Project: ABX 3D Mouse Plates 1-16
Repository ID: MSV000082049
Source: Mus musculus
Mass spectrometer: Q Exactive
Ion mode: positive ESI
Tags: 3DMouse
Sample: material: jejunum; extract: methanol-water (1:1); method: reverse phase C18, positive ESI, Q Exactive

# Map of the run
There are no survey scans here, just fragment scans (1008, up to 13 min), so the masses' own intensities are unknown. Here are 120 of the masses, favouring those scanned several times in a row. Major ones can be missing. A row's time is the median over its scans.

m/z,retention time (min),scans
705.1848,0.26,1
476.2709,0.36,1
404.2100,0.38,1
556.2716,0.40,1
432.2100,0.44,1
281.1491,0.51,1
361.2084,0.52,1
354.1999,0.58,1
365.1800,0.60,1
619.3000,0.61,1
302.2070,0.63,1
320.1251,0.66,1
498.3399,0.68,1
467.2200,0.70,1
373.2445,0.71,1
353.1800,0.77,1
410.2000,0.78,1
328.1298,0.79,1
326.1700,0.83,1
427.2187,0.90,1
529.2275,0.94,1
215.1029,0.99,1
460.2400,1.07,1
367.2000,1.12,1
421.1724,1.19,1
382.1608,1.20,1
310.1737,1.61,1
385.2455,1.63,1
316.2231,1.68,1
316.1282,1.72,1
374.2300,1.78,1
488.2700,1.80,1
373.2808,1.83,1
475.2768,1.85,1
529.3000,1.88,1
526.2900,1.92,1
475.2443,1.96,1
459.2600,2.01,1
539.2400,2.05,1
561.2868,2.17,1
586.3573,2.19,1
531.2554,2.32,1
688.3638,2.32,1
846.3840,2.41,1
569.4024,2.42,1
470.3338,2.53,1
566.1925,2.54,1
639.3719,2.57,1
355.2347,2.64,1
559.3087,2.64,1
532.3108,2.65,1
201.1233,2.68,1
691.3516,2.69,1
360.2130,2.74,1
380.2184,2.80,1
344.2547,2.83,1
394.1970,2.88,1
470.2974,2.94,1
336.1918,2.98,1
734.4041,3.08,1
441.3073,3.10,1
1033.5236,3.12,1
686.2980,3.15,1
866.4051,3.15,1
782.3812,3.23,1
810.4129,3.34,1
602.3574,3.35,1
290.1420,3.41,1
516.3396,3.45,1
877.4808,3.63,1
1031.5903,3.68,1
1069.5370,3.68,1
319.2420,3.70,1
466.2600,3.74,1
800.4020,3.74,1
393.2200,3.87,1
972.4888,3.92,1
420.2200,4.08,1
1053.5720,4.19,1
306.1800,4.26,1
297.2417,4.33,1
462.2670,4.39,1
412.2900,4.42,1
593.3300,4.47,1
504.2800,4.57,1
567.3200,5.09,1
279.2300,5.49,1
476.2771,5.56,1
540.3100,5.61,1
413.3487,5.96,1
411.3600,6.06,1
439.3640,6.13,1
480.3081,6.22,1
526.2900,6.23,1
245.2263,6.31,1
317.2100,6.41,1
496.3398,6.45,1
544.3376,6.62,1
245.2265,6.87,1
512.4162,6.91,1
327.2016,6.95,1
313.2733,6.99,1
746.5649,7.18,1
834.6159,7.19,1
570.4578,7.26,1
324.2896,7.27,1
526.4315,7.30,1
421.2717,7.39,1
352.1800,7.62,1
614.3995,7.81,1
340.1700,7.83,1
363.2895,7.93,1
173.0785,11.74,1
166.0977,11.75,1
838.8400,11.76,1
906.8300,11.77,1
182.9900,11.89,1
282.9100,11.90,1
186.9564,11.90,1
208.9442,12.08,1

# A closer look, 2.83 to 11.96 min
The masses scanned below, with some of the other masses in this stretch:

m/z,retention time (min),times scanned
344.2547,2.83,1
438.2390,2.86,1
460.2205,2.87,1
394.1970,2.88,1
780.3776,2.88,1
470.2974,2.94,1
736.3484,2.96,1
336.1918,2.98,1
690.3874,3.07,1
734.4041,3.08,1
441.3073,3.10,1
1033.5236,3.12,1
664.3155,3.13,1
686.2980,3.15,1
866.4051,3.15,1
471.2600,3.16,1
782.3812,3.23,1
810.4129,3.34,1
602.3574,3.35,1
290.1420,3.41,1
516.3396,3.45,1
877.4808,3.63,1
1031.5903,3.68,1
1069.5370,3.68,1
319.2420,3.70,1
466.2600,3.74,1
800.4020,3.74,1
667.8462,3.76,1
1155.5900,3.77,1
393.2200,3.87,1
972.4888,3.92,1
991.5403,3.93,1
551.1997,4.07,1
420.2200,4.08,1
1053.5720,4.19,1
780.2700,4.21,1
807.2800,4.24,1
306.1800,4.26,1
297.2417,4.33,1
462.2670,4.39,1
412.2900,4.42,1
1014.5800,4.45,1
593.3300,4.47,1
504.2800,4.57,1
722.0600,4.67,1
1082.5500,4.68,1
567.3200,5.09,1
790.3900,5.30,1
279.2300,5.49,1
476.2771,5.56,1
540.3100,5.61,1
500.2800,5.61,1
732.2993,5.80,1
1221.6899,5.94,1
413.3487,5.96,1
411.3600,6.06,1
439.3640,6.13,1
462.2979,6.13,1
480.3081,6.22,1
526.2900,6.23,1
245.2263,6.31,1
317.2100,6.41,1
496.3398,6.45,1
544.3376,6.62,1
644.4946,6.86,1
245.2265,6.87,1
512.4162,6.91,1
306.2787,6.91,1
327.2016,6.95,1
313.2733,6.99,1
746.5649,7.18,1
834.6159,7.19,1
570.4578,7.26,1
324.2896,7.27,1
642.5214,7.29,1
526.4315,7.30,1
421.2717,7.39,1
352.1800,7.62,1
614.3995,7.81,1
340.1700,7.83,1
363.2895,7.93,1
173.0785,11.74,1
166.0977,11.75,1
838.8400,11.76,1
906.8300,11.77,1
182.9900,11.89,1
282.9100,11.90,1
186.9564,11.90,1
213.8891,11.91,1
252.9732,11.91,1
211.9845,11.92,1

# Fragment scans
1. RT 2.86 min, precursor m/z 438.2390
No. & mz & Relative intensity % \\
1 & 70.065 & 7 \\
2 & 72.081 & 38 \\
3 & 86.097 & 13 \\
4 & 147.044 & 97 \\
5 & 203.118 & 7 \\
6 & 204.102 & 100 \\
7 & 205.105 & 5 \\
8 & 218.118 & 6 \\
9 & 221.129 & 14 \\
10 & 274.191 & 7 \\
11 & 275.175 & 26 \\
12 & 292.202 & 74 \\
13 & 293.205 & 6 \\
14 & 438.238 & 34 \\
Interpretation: [M+H]+ of C25H31N3O4. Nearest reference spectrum Dicoumaroyl Spermidine, C(=Cc1ccc(O)cc1)C(=O)NCCCNCCCCNC(=O)C=Cc1ccc(O)cc1; the fit is partial, so an isomer is as likely. (Benzenoids > Benzene and substituted derivatives).
Peaks:
- 72.081 = C4H10N+
- 147.044 = C9H7O2+
- 203.118 = C12H15N2O+
- 204.102 = C12H14NO2+
- 221.129 = C12H17N2O2+
- 274.191 = C16H24N3O+
- 275.175 = C16H23N2O2+
- 292.202 = C16H26N3O2+
- 438.238 = precursor

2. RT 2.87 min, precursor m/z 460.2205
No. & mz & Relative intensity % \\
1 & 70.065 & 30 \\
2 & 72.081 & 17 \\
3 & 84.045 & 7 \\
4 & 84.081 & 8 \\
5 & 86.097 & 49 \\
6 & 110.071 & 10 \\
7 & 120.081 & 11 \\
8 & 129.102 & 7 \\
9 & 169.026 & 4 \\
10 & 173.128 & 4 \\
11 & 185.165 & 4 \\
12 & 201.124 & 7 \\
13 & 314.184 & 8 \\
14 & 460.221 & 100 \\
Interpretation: Elutes with scan 1, and together they fit one molecule, C25H31N3O4, as [M+H]+ there and [M+Na]+ here. That would make the ion C25H31N3NaO4+.
Peaks:
- 70.065 = C4H8N+
- 72.081 = C4H10N+
- 84.045 = C4H6NO+
- 84.081 = C5H10N+
- 86.097 = C5H12N+
- 110.071 = C5H8N3+
- 120.081 = C8H10N+
- 169.026 = C9H6NaO2+
- 173.128 = C8H17N2O2+
- 185.165 = C10H21N2O+
- 201.124 = C9H17N2O3+
- 314.184 = C16H25N3NaO2+
- 460.221 = precursor
Chance of each structure for C25H31N3O4 [M+Na]+:
- 0.14 Dicoumaroyl Spermidine, O=C(C=Cc1ccc(O)cc1)NCCCCNCCCNC(=O)C=Cc1ccc(O)cc1
- 0.13 O=C1CC(c2ccc(O)cc2)NCCCN(C(=O)C=Cc2ccc(O)cc2)CCCCN1
- 0.08 Lunarine, O=C1CCC23C=CC(=O)NCCCCNCCCNC(=O)C=Cc4ccc(c2c4)OC3C1
- 0.65 something else

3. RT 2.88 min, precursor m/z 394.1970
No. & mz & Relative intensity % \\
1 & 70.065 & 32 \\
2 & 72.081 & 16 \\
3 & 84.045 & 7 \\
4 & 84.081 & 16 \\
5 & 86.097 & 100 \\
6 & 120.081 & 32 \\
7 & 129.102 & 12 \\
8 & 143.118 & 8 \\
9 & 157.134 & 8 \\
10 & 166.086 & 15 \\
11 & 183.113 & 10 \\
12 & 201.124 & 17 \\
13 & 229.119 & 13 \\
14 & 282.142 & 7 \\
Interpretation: Likely formula C19H27N3O6 ([M+H]+, ion C19H28N3O6+). (p = 0.99).
Peaks:
- 70.065 = C4H8N+
- 72.081 = C4H10N+
- 84.045 = C4H6NO+
- 84.081 = C5H10N+
- 86.097 = C5H12N+
- 120.081 = C8H10N+
- 143.118 = C7H15N2O+
- 157.134 = C8H17N2O+
- 166.086 = C9H12NO2+
- 183.113 = C9H15N2O2+
- 201.124 = C9H17N2O3+
- 229.119 = C10H17N2O4+
Chance of each structure for C19H27N3O6 [M+H]+:
- 0.20 Ile-Asp-Phe, CCC(C)C(N)C(=O)NC(CC(=O)O)C(=O)NC(Cc1ccccc1)C(=O)O
- 0.11 Leu-Asp-Phe, CC(C)CC(N)C(=O)NC(CC(=O)O)C(=O)NC(Cc1ccccc1)C(=O)O
- 0.69 something else

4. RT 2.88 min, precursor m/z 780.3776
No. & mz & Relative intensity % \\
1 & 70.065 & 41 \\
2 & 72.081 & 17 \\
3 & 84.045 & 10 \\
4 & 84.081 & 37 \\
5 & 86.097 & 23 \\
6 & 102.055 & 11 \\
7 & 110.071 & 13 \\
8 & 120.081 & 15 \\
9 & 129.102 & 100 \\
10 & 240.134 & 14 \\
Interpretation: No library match. No confident formula. Low-mass fragments fit 120.081 C8H10N+, 110.071 C5H8N3+, 102.055 C4H8NO2+, 86.097 C5H12N+, 84.081 C5H10N+, 84.045 C4H6NO+, 72.081 C4H10N+, 70.065 C4H8N+. Often a marker: 120.081 (phenylalanine immonium), 86.097 (leucine or isoleucine immonium), 84.081 (lysine or pipecolate immonium); isomers are possible.

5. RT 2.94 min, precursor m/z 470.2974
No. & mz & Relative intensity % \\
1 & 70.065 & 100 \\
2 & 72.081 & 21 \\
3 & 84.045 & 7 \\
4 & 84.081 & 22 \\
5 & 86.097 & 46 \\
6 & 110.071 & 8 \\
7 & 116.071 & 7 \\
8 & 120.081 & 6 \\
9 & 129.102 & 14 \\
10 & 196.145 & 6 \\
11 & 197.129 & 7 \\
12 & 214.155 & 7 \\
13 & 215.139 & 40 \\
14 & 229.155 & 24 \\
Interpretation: Best ion formula, uncertain: C22H40N5O6+. A better scan would help confirm this. (p = 0.85).
Peaks:
- 70.065 = C4H8N+
- 72.081 = C4H10N+
- 84.045 = C4H6NO+
- 84.081 = C5H10N+
- 86.097 = C5H12N+
- 110.071 = C5H8N3+
- 116.071 = C5H10NO2+
- 120.081 = C8H10N+
- 196.145 = C10H18N3O+
- 197.129 = C10H17N2O2+
- 214.155 = C10H20N3O2+
- 215.139 = C10H19N2O3+
- 229.155 = C11H21N2O3+

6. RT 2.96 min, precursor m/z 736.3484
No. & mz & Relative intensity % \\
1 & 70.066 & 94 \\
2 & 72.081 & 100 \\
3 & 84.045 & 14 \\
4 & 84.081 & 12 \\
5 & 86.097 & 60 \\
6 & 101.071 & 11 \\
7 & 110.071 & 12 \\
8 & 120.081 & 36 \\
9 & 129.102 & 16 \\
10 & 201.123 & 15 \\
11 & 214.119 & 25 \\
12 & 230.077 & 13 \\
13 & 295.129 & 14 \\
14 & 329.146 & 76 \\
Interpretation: Likely formula C33H49N7O12 ([M+H]+, ion C33H50N7O12+). (p = 0.71).
Peaks:
- 70.066 = C4H8N+
- 72.081 = C4H10N+
- 84.045 = C4H6NO+
- 84.081 = C5H10N+
- 86.097 = C5H12N+
- 101.071 = C4H9N2O+
- 110.071 = C5H8N3+
- 120.081 = C8H10N+
- 201.123 = C9H17N2O3+
- 214.119 = C9H16N3O3+
- 230.077 = C8H12N3O5+
- 295.129 = C14H19N2O5+
Chance of each structure for C33H49N7O12 [M+H]+:
- 0.10 CCC(C)C(NC(=O)C(CC(=O)O)NC(=O)C(CC(N)=O)NC(=O)C(N)C(C)C)C(=O)NC(Cc1ccccc1)C(=O)NC(CCC(=O)O)C(=O)O (in silico)
- 0.90 something else

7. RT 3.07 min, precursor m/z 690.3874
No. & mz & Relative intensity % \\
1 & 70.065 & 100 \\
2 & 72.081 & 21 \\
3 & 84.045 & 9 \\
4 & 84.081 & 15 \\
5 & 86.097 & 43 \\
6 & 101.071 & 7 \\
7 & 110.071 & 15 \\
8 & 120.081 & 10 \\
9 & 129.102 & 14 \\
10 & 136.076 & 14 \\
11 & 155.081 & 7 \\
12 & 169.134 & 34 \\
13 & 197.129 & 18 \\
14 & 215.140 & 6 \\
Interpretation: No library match. No confident formula. Low-mass fragments fit 169.134 C9H17N2O+, 136.076 C8H10NO+, 120.081 C8H10N+, 110.071 C5H8N3+, 101.071 C4H9N2O+, 86.097 C5H12N+, 84.081 C5H10N+, 84.045 C4H6NO+, 72.081 C4H10N+, 70.065 C4H8N+. Often a marker: 86.097 (leucine or isoleucine immonium), 70.065 (proline immonium); isomers are possible.

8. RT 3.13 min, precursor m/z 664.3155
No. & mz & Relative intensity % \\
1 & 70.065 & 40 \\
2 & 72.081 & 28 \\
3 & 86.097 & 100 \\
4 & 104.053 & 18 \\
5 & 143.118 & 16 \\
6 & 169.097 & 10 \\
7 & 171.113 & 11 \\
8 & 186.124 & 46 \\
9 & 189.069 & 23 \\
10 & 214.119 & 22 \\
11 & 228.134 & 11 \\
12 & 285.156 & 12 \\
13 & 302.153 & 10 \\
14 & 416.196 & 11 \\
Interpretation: Likely formula C27H49N7O8S2 ([M+H]+, ion C27H50N7O8S2+). (p = 0.90). Likely class: Carboxylic acids and derivatives.
Peaks:
- 70.065 = C4H8N+
- 72.081 = C4H10N+
- 86.097 = C5H12N+
- 104.053 = C4H10NS+
- 143.118 = C7H15N2O+
- 169.097 = C8H13N2O2+
- 171.113 = C8H15N2O2+
- 186.124 = C8H16N3O2+
- 214.119 = C9H16N3O3+
- 228.134 = C10H18N3O3+
- 285.156 = C12H21N4O4+
- 416.196 = C17H30N5O5S+
Chance of each structure for C27H49N7O8S2 [M+H]+:
- 0.12 CCC(C)C(NC(=O)CNC(=O)C(N)CCSC)C(=O)NC(CC(N)=O)C(=O)NC(C(=O)NC(CCSC)C(=O)O)C(C)C (in silico)
- 0.88 something else

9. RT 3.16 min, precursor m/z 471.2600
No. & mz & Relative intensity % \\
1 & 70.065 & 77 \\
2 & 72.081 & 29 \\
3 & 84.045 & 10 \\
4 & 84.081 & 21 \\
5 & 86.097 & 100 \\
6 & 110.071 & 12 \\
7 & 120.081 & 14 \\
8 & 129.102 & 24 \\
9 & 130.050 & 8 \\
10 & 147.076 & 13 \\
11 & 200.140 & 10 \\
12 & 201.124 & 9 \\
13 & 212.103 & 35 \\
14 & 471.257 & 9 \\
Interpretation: Best ion formula, uncertain: C23H36N4NaO5+. This ion alone may not settle the call. (p = 0.71).
Peaks:
- 70.065 = C4H8N+
- 72.081 = C4H10N+
- 84.045 = C4H6NO+
- 84.081 = C5H10N+
- 86.097 = C5H12N+
- 110.071 = C5H8N3+
- 120.081 = C8H10N+
- 130.050 = C5H8NO3+
- 147.076 = C5H11N2O3+
- 200.140 = C9H18N3O2+
- 201.124 = C9H17N2O3+
- 212.103 = C9H14N3O3+
- 471.257 = precursor

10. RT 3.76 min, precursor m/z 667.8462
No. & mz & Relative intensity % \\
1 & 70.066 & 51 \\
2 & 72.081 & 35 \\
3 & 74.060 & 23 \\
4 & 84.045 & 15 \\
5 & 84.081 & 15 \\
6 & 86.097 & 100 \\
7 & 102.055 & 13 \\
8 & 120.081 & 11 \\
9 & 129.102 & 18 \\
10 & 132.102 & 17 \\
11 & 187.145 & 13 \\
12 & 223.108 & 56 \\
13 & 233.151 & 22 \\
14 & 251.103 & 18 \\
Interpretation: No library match. No confident formula. Low-mass fragments fit 132.102 C6H14NO2+, 120.081 C8H10N+, 102.055 C4H8NO2+, 86.097 C5H12N+, 84.081 C5H10N+, 84.045 C4H6NO+, 74.060 C3H8NO+, 72.081 C4H10N+, 70.066 C4H8N+. Often a marker: 86.097 (leucine or isoleucine immonium), 70.066 (proline immonium); isomers are possible.

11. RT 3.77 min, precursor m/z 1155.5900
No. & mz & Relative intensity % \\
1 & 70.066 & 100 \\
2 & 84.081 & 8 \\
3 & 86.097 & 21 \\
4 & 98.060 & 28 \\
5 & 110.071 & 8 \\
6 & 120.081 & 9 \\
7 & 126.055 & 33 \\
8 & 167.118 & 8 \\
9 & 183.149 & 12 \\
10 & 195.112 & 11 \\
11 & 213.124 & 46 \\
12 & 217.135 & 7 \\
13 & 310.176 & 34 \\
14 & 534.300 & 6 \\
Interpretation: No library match. No confident formula. Low-mass fragments fit 126.055 C6H8NO2+, 120.081 C8H10N+, 110.071 C5H8N3+, 98.060 C5H8NO+, 86.097 C5H12N+, 84.081 C5H10N+, 70.066 C4H8N+. Often a marker: 86.097 (leucine or isoleucine immonium), 70.066 (proline immonium); isomers are possible.

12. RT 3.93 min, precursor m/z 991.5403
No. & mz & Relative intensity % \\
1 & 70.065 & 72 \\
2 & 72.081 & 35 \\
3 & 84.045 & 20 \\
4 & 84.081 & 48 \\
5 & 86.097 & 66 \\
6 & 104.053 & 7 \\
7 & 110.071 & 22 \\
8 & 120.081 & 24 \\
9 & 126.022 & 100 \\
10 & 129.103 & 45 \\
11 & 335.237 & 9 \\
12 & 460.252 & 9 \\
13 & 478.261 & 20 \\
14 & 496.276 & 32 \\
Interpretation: Ion formula C52H83N2O12S2+; adduct and structure open. (p = 0.93). Likely class: Steroids and steroid derivatives. This ion alone may not settle the call.
Peaks:
- 70.065 = C4H8N+
- 72.081 = C4H10N+
- 84.045 = C4H6NO+
- 84.081 = C5H10N+
- 86.097 = C5H12N+
- 104.053 = C4H10NS+
- 120.081 = C8H10N+
- 126.022 = C2H8NO3S+
- 460.252 = C26H38NO4S+

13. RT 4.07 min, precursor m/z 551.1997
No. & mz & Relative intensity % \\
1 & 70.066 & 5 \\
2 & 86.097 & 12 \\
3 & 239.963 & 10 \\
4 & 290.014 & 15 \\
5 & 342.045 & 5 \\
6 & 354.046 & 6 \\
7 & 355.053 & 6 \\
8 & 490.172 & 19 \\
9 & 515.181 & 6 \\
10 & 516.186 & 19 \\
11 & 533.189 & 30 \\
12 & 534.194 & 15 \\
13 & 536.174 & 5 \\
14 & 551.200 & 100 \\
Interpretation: Best formula C27H32N2O9 as [M+Na]+; not identified further.
Peaks:
- 70.066 = C4H8N+
- 86.097 = C5H12N+
- 290.014 = C10H7N2NaO7+•
- 342.045 = C14H11N2NaO7+•
- 354.046 = C15H11N2NaO7+•
- 355.053 = C15H12N2NaO7+
- 490.172 = C25H27N2NaO7+•
- 533.189 = C27H30N2NaO8+ (loss of H2O)
- 551.200 = precursor

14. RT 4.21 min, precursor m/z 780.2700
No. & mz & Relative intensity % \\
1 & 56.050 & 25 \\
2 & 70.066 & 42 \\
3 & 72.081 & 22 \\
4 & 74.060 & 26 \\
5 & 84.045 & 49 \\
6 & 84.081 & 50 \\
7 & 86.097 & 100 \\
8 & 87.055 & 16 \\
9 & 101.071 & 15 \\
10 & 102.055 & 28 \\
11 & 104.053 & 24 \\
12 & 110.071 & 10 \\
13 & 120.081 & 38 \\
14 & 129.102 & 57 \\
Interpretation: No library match. No confident formula. Low-mass fragments fit 120.081 C8H10N+, 110.071 C5H8N3+, 102.055 C4H8NO2+, 101.071 C4H9N2O+, 87.055 C3H7N2O+, 86.097 C5H12N+, 84.081 C5H10N+, 84.045 C4H6NO+, 74.060 C3H8NO+, 72.081 C4H10N+, 70.066 C4H8N+, 56.050 C3H6N+. Often a marker: 120.081 (phenylalanine immonium), 86.097 (leucine or isoleucine immonium), 84.081 (lysine or pipecolate immonium); isomers are possible.

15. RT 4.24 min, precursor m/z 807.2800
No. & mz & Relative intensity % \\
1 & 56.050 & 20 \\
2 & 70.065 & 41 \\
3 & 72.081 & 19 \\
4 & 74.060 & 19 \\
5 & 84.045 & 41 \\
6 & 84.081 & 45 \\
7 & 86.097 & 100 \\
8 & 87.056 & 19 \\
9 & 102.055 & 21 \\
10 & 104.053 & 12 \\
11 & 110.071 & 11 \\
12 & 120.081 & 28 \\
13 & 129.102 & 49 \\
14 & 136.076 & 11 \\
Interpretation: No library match. No confident formula. Low-mass fragments fit 136.076 C8H10NO+, 120.081 C8H10N+, 110.071 C5H8N3+, 102.055 C4H8NO2+, 87.056 C3H7N2O+, 86.097 C5H12N+, 84.081 C5H10N+, 84.045 C4H6NO+, 74.060 C3H8NO+, 72.081 C4H10N+, 70.065 C4H8N+, 56.050 C3H6N+. Often a marker: 120.081 (phenylalanine immonium), 86.097 (leucine or isoleucine immonium), 84.081 (lysine or pipecolate immonium); isomers are possible.

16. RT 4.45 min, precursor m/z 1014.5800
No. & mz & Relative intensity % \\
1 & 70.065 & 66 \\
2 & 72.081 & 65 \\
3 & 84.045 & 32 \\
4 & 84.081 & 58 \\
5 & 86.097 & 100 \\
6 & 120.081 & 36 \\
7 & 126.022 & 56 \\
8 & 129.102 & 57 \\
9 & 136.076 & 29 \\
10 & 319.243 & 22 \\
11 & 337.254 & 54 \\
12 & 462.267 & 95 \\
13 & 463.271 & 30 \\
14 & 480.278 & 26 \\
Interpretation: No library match. No confident formula. Low-mass fragments fit 136.076 C8H10NO+, 120.081 C8H10N+, 86.097 C5H12N+, 84.081 C5H10N+, 84.045 C4H6NO+, 72.081 C4H10N+, 70.065 C4H8N+. Often a marker: 136.076 (tyrosine immonium), 120.081 (phenylalanine immonium), 86.097 (leucine or isoleucine immonium); isomers are possible.

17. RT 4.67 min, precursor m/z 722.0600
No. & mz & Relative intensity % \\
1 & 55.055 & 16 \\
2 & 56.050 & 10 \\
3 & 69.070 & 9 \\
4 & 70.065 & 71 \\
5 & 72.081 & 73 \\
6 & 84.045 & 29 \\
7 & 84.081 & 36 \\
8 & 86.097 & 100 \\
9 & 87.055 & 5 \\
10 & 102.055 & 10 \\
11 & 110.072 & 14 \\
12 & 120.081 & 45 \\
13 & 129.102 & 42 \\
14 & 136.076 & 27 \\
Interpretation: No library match. No confident formula. Low-mass fragments fit 136.076 C8H10NO+, 120.081 C8H10N+, 110.072 C5H8N3+, 102.055 C4H8NO2+, 87.055 C3H7N2O+, 86.097 C5H12N+, 84.081 C5H10N+, 84.045 C4H6NO+, 72.081 C4H10N+, 70.065 C4H8N+, 69.070 C5H9+, 56.050 C3H6N+, 55.055 C4H7+. Often a marker: 136.076 (tyrosine immonium), 120.081 (phenylalanine immonium), 86.097 (leucine or isoleucine immonium); isomers are possible.

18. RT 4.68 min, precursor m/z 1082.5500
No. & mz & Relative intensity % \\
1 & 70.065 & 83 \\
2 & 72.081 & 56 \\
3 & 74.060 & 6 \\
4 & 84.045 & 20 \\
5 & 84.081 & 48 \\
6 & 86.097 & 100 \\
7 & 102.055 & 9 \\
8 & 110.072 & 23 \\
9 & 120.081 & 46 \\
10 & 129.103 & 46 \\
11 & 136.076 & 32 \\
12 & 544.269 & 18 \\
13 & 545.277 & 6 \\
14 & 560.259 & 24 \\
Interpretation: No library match. No confident formula. Low-mass fragments fit 136.076 C8H10NO+, 120.081 C8H10N+, 110.072 C5H8N3+, 102.055 C4H8NO2+, 86.097 C5H12N+, 84.081 C5H10N+, 84.045 C4H6NO+, 74.060 C3H8NO+, 72.081 C4H10N+, 70.065 C4H8N+. Often a marker: 136.076 (tyrosine immonium), 120.081 (phenylalanine immonium), 110.072 (histidine immonium); isomers are possible.

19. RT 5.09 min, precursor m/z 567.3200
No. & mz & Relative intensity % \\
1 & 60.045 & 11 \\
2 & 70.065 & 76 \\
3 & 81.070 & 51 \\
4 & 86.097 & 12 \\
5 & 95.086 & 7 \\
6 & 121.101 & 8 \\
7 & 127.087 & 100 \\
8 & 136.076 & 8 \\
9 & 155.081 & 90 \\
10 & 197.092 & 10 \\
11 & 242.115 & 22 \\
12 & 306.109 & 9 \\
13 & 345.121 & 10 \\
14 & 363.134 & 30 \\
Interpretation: Likely formula C28H46N4O6S ([M+H]+, ion C28H47N4O6S+). (p = 0.91). Likely class: Polypeptides.
Peaks:
- 60.045 = C2H6NO+
- 70.065 = C4H8N+
- 81.070 = C6H9+
- 86.097 = C5H12N+
- 95.086 = C7H11+
- 121.101 = C9H13+
- 127.087 = C6H11N2O+
- 136.076 = C8H10NO+
- 155.081 = C7H11N2O2+
- 197.092 = C9H13N2O3+
- 242.115 = C10H16N3O4+
- 306.109 = C14H16N3O5+
- 363.134 = C13H23N4O6S+
Chance of each structure for C28H46N4O6S [M+H]+:
- 0.18 CC(C)=CCCC(C)=CCCC(C)=CCSCC(NC(=O)C(CO)NC(=O)C1CCCN1C(=O)CN)C(=O)O (in silico)
- 0.82 something else

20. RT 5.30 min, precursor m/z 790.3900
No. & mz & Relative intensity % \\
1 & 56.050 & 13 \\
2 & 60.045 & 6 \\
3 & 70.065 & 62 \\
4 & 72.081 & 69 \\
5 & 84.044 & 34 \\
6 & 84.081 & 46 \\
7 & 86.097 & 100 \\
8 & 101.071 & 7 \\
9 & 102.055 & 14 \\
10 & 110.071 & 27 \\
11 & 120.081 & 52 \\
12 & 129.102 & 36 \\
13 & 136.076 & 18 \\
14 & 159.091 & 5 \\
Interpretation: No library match. No confident formula. Low-mass fragments fit 136.076 C8H10NO+, 120.081 C8H10N+, 110.071 C5H8N3+, 102.055 C4H8NO2+, 101.071 C4H9N2O+, 86.097 C5H12N+, 84.081 C5H10N+, 84.044 C4H6NO+, 72.081 C4H10N+, 70.065 C4H8N+, 60.045 C2H6NO+, 56.050 C3H6N+. Often a marker: 136.076 (tyrosine immonium), 120.081 (phenylalanine immonium), 110.071 (histidine immonium); isomers are possible.

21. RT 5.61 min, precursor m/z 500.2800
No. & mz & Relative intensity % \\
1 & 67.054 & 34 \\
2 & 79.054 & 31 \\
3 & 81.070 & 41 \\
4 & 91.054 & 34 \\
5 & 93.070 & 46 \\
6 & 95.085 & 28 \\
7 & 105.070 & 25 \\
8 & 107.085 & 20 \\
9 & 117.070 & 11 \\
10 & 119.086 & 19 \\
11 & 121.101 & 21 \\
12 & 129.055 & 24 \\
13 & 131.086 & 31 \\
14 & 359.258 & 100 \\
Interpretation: Ion formula C25H43NO7P+; adduct and structure open. (p = 1.00). Likely class: Glycerophospholipids.
Peaks:
- 67.054 = C5H7+
- 79.054 = C6H7+
- 81.070 = C6H9+
- 91.054 = C7H7+
- 93.070 = C7H9+
- 95.085 = C7H11+
- 105.070 = C8H9+
- 107.085 = C8H11+
- 117.070 = C9H9+
- 119.086 = C9H11+
- 121.101 = C9H13+
- 129.055 = C6H9O3+
- 131.086 = C10H11+
- 359.258 = C23H35O3+

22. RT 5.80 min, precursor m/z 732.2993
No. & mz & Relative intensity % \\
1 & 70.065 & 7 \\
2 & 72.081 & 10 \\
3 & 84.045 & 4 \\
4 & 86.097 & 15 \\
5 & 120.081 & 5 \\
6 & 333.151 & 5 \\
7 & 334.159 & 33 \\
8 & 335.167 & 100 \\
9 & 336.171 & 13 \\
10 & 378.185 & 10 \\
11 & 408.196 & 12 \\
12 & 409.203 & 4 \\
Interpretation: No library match. No confident formula. Losses from the precursor: C12H20O10 to 408.196. Low-mass fragments fit 86.097 C5H12N+, 72.081 C4H10N+, 70.065 C4H8N+. Often a marker: 86.097 (leucine or isoleucine immonium); isomers are possible.

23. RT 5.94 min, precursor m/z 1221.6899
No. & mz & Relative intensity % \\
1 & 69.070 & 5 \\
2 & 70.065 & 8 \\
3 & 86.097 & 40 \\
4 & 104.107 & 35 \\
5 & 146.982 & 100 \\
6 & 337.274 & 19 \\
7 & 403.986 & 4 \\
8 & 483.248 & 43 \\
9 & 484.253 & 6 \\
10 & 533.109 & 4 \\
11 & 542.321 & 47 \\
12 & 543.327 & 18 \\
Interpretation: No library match. No confident formula. Low-mass fragments fit 104.107 C5H14NO+, 86.097 C5H12N+, 70.065 C4H8N+. Often a marker: 104.107 (choline), 86.097 (leucine or isoleucine immonium); isomers are possible.

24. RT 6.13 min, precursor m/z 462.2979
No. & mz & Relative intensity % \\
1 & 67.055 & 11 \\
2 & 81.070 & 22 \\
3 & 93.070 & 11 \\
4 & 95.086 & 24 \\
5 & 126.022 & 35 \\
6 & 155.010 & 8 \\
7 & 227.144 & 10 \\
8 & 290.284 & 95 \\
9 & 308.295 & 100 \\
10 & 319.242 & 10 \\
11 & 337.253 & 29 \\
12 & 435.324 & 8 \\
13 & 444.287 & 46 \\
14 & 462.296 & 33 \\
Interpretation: Best ion formula, uncertain: C23H45NO6P+. This ion alone may not settle the call. (p = 0.82).
Peaks:
- 67.055 = C5H7+
- 81.070 = C6H9+
- 93.070 = C7H9+
- 95.086 = C7H11+
- 155.010 = C3H8O5P+
- 227.144 = C16H19O+
- 290.284 = C20H36N+
- 308.295 = C20H38NO+
- 444.287 = C23H43NO5P+ (loss of H2O)
- 462.296 = precursor

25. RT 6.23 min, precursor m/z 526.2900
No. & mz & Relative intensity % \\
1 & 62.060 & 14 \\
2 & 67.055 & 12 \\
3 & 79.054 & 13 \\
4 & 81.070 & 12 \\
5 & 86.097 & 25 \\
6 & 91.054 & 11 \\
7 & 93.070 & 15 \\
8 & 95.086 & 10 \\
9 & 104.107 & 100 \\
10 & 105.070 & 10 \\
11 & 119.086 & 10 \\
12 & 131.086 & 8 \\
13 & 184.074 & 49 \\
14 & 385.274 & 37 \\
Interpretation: Ion formula C25H46NNaO7P+; adduct and structure open. (p = 0.98). Likely class: Glycerophospholipids. This ion alone may not settle the call.
Peaks:
- 62.060 = C2H8NO+
- 67.055 = C5H7+
- 79.054 = C6H7+
- 81.070 = C6H9+
- 86.097 = C5H12N+
- 91.054 = C7H7+
- 93.070 = C7H9+
- 95.086 = C7H11+
- 104.107 = C5H14NO+
- 105.070 = C8H9+
- 119.086 = C9H11+
- 131.086 = C10H11+

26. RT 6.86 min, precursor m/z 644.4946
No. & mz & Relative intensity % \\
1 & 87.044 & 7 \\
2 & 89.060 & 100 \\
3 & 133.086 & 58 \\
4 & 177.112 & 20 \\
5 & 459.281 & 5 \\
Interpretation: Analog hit: Polidocanol | CCCCCCCCCCCCOCCOCCOCCOCCOCCOCCOCCOCCOCCO | [M+NH4]+ | delta +44.0262 | +C2H4O. Ion C32H70NO11+, neutral C32H66O11. Treat the relationship as a lead only.
Peaks:
- 87.044 = C4H7O2+
- 89.060 = C4H9O2+
- 133.086 = C6H13O3+
- 177.112 = C8H17O4+
- 459.281 = C20H43O11+

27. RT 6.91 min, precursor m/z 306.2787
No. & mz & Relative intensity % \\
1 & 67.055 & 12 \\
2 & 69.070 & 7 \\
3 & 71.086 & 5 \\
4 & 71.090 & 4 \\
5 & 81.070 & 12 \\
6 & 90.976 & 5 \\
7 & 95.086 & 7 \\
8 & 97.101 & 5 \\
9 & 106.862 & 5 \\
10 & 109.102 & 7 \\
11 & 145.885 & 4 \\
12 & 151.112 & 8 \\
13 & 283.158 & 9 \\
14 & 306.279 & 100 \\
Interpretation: Ion formula C20H36NO+; adduct and structure open. (p = 0.99).
Peaks:
- 67.055 = C5H7+
- 69.070 = C5H9+
- 71.086 = C5H11+
- 81.070 = C6H9+
- 95.086 = C7H11+
- 97.101 = C7H13+
- 109.102 = C8H13+
- 151.112 = C10H15O+
- 306.279 = precursor

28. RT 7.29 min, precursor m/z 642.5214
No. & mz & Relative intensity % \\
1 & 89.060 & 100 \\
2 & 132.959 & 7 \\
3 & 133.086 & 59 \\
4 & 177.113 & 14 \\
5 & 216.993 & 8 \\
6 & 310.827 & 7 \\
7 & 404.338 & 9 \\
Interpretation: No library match. No confident formula. Low-mass fragments fit 133.086 C6H13O3+, 89.060 C4H9O2+. Often a marker: 133.086 (polyethylene glycol unit), 89.060 (polyethylene glycol unit); isomers are possible.

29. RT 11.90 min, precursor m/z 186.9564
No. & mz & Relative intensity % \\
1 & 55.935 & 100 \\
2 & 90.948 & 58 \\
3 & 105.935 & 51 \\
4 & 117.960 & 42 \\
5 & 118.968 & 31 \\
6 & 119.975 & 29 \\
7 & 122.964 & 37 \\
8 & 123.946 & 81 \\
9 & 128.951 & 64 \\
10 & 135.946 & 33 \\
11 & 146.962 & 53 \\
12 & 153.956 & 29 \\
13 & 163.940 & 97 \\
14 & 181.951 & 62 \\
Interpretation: Likely inorganic or metal-containing ion. (p = 0.80)

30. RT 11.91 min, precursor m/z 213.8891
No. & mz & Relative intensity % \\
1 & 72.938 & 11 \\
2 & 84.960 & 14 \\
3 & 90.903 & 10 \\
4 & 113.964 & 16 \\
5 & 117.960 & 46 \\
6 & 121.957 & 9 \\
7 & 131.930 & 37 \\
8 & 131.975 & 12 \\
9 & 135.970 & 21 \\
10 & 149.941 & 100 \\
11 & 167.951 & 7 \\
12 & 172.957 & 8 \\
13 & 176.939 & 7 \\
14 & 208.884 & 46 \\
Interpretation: Likely inorganic or metal-containing ion. (p = 0.80)

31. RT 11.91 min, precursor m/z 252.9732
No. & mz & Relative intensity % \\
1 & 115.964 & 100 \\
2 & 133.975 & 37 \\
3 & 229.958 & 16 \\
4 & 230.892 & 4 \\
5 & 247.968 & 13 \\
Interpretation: Likely inorganic or metal-containing ion. (p = 0.80)

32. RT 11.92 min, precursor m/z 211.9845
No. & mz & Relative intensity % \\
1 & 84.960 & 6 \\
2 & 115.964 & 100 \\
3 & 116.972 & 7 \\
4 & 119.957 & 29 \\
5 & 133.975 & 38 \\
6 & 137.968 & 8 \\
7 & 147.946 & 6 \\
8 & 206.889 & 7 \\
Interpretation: Likely inorganic or metal-containing ion. (p = 0.65)

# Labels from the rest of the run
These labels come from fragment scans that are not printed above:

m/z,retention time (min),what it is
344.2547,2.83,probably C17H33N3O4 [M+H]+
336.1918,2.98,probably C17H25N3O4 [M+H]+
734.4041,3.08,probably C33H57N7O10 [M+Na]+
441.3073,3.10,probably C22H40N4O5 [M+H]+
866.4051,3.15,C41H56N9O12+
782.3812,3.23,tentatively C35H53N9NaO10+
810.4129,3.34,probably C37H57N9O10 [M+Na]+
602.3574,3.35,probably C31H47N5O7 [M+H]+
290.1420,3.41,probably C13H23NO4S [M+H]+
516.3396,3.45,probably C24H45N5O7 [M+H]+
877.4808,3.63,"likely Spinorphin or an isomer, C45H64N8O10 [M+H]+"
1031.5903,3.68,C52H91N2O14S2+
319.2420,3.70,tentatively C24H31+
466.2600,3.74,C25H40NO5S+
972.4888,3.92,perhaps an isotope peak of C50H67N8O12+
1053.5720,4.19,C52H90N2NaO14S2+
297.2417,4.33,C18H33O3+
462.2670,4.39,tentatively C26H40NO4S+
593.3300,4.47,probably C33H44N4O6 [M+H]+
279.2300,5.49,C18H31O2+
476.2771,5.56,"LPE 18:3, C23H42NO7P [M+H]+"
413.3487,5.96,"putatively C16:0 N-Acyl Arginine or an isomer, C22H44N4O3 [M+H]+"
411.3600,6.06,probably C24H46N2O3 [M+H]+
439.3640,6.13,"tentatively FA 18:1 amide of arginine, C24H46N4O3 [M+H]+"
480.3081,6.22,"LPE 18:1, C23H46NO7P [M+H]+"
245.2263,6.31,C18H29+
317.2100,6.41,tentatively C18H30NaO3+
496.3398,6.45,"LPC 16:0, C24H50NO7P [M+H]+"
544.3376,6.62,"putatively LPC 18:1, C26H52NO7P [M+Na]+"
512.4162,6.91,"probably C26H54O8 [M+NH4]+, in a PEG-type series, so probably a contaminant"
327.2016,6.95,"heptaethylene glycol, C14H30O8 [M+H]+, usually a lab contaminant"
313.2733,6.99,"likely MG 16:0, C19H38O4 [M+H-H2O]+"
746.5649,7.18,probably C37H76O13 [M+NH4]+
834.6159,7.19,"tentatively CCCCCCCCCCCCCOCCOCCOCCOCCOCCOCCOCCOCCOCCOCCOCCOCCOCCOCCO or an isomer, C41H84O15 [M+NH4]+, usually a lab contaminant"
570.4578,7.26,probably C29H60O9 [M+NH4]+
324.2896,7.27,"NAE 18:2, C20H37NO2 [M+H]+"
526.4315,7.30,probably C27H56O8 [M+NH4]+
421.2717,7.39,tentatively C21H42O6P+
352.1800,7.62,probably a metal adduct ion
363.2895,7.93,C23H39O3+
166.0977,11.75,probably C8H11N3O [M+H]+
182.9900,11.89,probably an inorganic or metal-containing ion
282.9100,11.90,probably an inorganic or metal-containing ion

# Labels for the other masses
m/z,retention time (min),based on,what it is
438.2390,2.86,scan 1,"tentatively Dicoumaroyl Spermidine or an isomer, C25H31N3O4 [M+H]+"
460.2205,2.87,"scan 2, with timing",probably [M+Na]+ of the molecule that gives 438.2390 (tentatively Dicoumaroyl Spermidine or an isomer)
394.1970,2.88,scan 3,probably C19H27N3O6 [M+H]+
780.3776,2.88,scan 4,unlabelled
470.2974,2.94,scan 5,tentatively C22H40N5O6+
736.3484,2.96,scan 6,probably C33H49N7O12 [M+H]+
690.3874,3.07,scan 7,unlabelled
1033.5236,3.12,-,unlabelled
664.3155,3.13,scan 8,probably C27H49N7O8S2 [M+H]+
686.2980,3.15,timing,probably [M+Na]+ of the molecule that gives 664.3155 (C27H49N7O8S2)
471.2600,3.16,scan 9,tentatively C23H36N4NaO5+
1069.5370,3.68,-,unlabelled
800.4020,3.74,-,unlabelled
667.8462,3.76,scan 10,unlabelled
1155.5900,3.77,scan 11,unlabelled
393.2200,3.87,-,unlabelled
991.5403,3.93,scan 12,probably C52H83N2O12S2+
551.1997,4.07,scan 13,probably C27H32N2O9 [M+Na]+
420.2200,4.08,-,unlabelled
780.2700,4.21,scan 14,unlabelled
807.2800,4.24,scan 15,unlabelled
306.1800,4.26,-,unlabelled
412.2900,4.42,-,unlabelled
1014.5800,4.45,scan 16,unlabelled
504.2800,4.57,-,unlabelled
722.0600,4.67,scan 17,unlabelled
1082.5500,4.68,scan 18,unlabelled
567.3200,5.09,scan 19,probably C28H46N4O6S [M+H]+
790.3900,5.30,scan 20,unlabelled
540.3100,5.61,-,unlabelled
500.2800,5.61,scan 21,C25H43NO7P+
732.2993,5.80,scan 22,unlabelled
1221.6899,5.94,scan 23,unlabelled
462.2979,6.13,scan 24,tentatively C23H45NO6P+
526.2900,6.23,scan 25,probably C25H46NNaO7P+
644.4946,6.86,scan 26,"probably C32H66O11 [M+NH4]+, in a PEG-type series, so probably a contaminant"
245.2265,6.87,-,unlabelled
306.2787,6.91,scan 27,C20H36NO+
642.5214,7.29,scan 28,unlabelled
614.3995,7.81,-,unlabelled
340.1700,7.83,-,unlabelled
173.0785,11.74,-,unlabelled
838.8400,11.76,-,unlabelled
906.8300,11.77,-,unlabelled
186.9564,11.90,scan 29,probably an inorganic or metal-containing ion
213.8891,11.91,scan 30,probably an inorganic or metal-containing ion
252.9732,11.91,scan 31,probably an inorganic or metal-containing ion
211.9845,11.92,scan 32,probably an inorganic or metal-containing ion

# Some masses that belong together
- At 2.86 min, 2 masses probably come from one molecule, tentatively Dicoumaroyl Spermidine or an isomer (C25H31N3O4): 438.2390 [M+H]+ and 460.2205 [M+Na]+.
- At 3.13 min, 2 masses probably come from one molecule, C27H49N7O8S2: 664.3155 [M+H]+ and 686.2980 [M+Na]+.